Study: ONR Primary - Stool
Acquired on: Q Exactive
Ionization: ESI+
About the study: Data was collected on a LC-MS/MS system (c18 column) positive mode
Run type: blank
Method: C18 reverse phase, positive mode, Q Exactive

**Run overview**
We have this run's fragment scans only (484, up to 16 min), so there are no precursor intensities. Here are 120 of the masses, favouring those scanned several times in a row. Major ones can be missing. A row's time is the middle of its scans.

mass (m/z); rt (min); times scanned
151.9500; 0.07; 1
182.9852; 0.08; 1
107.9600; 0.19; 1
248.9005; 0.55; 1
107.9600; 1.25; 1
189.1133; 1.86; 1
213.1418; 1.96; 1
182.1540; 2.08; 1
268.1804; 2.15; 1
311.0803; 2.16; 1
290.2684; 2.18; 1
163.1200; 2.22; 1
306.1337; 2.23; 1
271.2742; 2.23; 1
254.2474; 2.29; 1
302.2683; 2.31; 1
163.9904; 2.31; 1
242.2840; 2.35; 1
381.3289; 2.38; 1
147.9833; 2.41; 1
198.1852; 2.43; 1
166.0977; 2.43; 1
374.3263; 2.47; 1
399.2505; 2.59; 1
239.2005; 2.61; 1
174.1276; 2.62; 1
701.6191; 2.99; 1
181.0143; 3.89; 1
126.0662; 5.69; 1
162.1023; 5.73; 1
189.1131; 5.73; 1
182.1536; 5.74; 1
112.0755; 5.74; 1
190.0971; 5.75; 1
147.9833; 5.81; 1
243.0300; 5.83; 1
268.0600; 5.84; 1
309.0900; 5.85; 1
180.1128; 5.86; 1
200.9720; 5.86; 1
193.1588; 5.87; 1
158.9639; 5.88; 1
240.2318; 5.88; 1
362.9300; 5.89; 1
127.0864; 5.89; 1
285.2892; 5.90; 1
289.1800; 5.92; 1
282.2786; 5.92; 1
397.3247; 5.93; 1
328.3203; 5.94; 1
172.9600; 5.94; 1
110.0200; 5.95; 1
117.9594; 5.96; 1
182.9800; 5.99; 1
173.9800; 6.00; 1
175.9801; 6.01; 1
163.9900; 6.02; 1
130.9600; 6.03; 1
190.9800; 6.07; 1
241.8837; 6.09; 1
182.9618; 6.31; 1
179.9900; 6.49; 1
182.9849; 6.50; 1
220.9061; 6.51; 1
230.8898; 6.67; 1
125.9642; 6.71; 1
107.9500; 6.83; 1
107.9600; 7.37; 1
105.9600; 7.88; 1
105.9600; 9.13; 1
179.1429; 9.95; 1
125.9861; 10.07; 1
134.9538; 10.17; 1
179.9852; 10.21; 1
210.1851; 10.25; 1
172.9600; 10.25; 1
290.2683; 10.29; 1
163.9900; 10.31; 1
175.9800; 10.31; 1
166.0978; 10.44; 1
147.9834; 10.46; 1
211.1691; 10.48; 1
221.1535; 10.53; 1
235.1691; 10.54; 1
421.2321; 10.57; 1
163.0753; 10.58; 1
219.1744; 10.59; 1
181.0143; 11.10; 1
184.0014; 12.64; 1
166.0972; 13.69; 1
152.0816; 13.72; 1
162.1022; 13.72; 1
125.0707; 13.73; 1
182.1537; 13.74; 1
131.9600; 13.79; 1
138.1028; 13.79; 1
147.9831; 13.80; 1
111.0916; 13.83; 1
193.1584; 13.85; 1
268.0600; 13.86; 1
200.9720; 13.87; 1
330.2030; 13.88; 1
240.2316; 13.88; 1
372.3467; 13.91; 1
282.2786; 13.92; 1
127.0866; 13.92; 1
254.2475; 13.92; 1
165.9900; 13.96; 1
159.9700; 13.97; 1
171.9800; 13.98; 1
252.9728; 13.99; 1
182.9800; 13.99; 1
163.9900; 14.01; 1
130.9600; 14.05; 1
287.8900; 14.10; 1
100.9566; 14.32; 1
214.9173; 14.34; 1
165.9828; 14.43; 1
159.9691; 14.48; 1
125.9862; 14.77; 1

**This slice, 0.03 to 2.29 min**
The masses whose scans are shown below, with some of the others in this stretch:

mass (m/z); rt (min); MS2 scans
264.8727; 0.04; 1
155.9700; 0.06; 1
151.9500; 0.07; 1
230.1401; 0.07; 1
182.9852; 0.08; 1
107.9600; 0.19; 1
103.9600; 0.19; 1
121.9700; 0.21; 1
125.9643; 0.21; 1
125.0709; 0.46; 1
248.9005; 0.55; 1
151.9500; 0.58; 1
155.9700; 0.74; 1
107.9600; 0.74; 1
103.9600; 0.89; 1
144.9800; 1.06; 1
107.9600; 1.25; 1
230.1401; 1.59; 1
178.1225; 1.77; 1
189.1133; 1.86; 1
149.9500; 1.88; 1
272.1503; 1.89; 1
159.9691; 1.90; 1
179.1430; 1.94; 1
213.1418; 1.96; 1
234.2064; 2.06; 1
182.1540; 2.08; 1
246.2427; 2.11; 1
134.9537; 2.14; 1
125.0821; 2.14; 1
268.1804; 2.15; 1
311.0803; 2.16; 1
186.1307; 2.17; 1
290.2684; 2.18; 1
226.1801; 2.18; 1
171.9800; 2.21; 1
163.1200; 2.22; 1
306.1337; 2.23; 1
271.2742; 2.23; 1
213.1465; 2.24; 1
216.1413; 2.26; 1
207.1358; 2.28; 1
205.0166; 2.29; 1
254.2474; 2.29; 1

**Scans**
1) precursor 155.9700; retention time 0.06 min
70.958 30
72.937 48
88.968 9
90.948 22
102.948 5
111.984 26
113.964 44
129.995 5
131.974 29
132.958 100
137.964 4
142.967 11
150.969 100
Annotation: Likely inorganic or metal-containing ion.

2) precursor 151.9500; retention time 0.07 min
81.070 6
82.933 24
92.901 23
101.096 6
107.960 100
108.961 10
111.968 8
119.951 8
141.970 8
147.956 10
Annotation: Likely inorganic or metal-containing ion.

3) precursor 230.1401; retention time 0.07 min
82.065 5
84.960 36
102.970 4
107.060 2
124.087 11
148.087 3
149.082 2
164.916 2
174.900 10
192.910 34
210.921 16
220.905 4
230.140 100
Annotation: Tentative composition C12H16N5+.

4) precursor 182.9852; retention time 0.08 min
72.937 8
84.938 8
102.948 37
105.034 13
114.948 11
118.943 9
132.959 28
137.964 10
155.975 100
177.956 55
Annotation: Likely inorganic or metal-containing ion.

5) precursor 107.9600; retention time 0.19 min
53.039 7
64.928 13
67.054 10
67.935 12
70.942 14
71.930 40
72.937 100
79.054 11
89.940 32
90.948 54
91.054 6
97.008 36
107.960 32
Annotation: Likely inorganic or metal-containing ion.

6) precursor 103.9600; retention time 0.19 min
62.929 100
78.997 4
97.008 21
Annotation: Likely inorganic or metal-containing ion.

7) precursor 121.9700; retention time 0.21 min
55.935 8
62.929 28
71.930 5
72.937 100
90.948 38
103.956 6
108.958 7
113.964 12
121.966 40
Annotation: Likely inorganic or metal-containing ion.

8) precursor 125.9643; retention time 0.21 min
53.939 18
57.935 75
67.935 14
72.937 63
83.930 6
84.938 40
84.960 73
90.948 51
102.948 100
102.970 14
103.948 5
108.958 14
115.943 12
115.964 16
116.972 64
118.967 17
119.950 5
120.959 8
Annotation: Likely inorganic or metal-containing ion.

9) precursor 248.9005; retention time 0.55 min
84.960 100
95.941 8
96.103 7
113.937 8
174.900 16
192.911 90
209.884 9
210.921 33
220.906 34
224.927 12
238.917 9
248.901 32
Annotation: Likely inorganic or metal-containing ion.

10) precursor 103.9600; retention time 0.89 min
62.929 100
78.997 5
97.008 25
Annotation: Likely inorganic or metal-containing ion.

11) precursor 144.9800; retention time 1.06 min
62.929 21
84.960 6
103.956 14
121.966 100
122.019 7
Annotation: Likely inorganic or metal-containing ion.

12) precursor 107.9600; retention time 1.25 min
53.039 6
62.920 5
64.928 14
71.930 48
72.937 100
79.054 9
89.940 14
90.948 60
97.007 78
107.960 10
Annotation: Likely inorganic or metal-containing ion.

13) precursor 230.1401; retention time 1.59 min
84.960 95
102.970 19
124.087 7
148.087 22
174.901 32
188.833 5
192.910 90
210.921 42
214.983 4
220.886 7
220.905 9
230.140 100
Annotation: Tentative composition C12H16N5+. Much of the strong signal is not assigned to this ion.

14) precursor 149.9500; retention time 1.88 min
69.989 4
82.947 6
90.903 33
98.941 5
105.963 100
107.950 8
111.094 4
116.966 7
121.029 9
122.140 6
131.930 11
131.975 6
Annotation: Likely inorganic or metal-containing ion.

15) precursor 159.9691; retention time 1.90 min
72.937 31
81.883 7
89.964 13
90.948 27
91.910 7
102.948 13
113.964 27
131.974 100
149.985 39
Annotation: Likely inorganic or metal-containing ion.

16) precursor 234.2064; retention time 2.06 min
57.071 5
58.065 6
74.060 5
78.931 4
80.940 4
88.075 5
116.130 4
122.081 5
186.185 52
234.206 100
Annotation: Tentatively N,N-bis(2-hydroxyethyl)octan-1-amine oxide, CCCCCCCC[N+]([O-])(CCO)CCO (C12H27NO3, [M+H]+). Likely class: Organonitrogen compounds.
Fragment ions:
- 57.071: C4H9+
- 58.065: C3H8N+
- 74.060: C3H8NO+
- 88.075: C4H10NO+
- 122.081: C4H12NO3+
- 186.185: C11H24NO+
- 234.206: precursor
Candidates for C12H27NO3 [M+H]+, with the chance of each:
- N,N-bis(2-hydroxyethyl)octan-1-amine oxide, CCCCCCCC[N+]([O-])(CCO)CCO: 0.50
- CCCCC(CC)C[N+]([O-])(CCO)CCO (in silico): 0.03
- not listed: 0.47

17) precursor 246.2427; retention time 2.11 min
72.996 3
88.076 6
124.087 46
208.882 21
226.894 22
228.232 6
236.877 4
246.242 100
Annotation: Tentative composition C14H32NO2+.

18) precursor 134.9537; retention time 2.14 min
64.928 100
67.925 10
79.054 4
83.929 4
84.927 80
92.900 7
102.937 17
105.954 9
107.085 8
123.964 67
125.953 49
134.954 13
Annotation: Likely inorganic or metal-containing ion.

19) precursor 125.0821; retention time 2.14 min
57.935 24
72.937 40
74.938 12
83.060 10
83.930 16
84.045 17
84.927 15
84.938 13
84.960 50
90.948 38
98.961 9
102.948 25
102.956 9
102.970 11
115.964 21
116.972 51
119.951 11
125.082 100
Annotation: Not annotated.

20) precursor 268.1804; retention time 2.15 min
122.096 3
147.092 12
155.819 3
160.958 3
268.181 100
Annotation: Likely formula C17H21N3 ([M+H]+, ion C17H22N3+).
Fragment ions:
- 122.096: C8H12N+
- 147.092: C9H11N2+
- 268.181: precursor
Candidates for C17H21N3 [M+H]+, with the chance of each:
- 4-(1,3-dimethyl-2H-benzimidazol-2-yl)-N,N-dimethylaniline, CN(C)c1ccc(C2N(C)c3ccccc3N2C)cc1: 0.10
- 1,2-bis(4-ethylphenyl)guanidine, CCc1ccc(N=C(N)Nc2ccc(CC)cc2)cc1: 0.03
- not listed: 0.87

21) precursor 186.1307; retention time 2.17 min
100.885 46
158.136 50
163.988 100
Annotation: Tentative composition C10H20NS+.

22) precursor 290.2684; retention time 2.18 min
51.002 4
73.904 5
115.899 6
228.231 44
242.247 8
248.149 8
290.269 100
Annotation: Tentative composition C16H36NO3+.
Fragment ions:
- 228.231: C14H30NO+
- 242.247: C15H32NO+
- 290.269: precursor
Candidates for C16H35NO3 [M+H]+, with the chance of each:
- N,N-bis(2-hydroxyethyl)dodecan-1-amine oxide, CCCCCCCCCCCC[N+]([O-])(CCO)CCO: 0.11
- not listed: 0.89

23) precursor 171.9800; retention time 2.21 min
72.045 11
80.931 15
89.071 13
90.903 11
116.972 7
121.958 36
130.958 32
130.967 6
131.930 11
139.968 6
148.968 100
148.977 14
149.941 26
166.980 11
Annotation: Likely inorganic or metal-containing ion.

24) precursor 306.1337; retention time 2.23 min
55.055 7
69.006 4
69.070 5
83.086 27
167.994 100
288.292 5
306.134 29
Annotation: Tentative composition C17H24NS2+.
Fragment ions:
- 55.055: C4H7+
- 69.070: C5H9+
- 83.086: C6H11+
- 167.994: C7H6NS2+
- 306.134: precursor

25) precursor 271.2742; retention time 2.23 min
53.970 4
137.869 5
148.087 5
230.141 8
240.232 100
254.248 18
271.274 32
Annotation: Likely formula C16H34N2O ([M+H]+, ion C16H35N2O+).
Fragment ions:
- 240.232: C15H30NO+
- 254.248: C16H32NO+
- 271.274: precursor
Candidates for C16H34N2O [M+H]+, with the chance of each:
- N-(3-aminopropyl)-N-methyldodecanamide, CCCCCCCCCCCC(=O)N(C)CCCN: 0.12
- not listed: 0.88

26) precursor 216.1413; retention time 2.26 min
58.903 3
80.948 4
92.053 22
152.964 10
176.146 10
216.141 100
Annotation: Likely formula C11H21NOS ([M+H]+, ion C11H22NOS+).

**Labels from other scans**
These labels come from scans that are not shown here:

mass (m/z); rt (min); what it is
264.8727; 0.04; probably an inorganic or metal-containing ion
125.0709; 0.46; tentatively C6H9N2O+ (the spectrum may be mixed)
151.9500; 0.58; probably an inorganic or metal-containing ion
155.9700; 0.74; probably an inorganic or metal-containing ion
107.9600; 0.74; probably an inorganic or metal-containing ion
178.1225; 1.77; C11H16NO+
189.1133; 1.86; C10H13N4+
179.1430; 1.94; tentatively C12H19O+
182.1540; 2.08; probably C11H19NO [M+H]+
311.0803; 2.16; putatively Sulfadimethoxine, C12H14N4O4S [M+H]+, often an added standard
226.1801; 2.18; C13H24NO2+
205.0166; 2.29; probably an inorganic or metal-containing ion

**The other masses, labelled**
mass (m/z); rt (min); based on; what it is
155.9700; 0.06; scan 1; probably an inorganic or metal-containing ion
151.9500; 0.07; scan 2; probably an inorganic or metal-containing ion
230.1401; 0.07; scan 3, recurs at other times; tentatively C12H16N5+ (perhaps background, or a peak's tail)
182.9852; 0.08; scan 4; probably an inorganic or metal-containing ion
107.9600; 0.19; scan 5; probably an inorganic or metal-containing ion
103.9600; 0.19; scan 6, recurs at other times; probably an inorganic or metal-containing ion (perhaps background, or a peak's tail)
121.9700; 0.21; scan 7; probably an inorganic or metal-containing ion
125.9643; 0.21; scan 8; probably an inorganic or metal-containing ion
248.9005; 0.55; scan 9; probably an inorganic or metal-containing ion
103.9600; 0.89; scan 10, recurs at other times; probably an inorganic or metal-containing ion (perhaps background, or a peak's tail)
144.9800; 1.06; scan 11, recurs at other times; probably an inorganic or metal-containing ion (perhaps background, or a peak's tail)
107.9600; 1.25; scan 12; probably an inorganic or metal-containing ion
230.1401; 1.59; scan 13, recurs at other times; tentatively C12H16N5+ (the spectrum may be mixed) (perhaps background, or a peak's tail)
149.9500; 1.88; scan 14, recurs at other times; probably an inorganic or metal-containing ion (perhaps background, or a peak's tail)
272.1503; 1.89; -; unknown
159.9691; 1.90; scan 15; probably an inorganic or metal-containing ion
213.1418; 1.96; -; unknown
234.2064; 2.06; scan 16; tentatively N,N-bis(2-hydroxyethyl)octan-1-amine oxide, C12H27NO3 [M+H]+, usually a lab contaminant
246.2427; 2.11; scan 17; tentatively C14H32NO2+
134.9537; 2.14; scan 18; probably an inorganic or metal-containing ion
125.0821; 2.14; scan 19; unknown
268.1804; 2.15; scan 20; probably C17H21N3 [M+H]+
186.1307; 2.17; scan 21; tentatively C10H20NS+
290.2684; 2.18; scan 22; tentatively C16H36NO3+
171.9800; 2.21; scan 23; probably an inorganic or metal-containing ion
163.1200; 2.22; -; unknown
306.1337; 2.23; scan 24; tentatively C17H24NS2+
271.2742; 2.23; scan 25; probably C16H34N2O [M+H]+
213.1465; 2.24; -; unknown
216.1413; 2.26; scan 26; probably C11H21NOS [M+H]+
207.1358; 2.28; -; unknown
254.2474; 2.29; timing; probably [M+H-NH3]+ of the molecule that gives 271.2742 (C16H34N2O)

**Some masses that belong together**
- At 2.23 min, 2 masses probably come from one molecule, C16H34N2O: 271.2742 [M+H]+ and 254.2474 [M+H-NH3]+.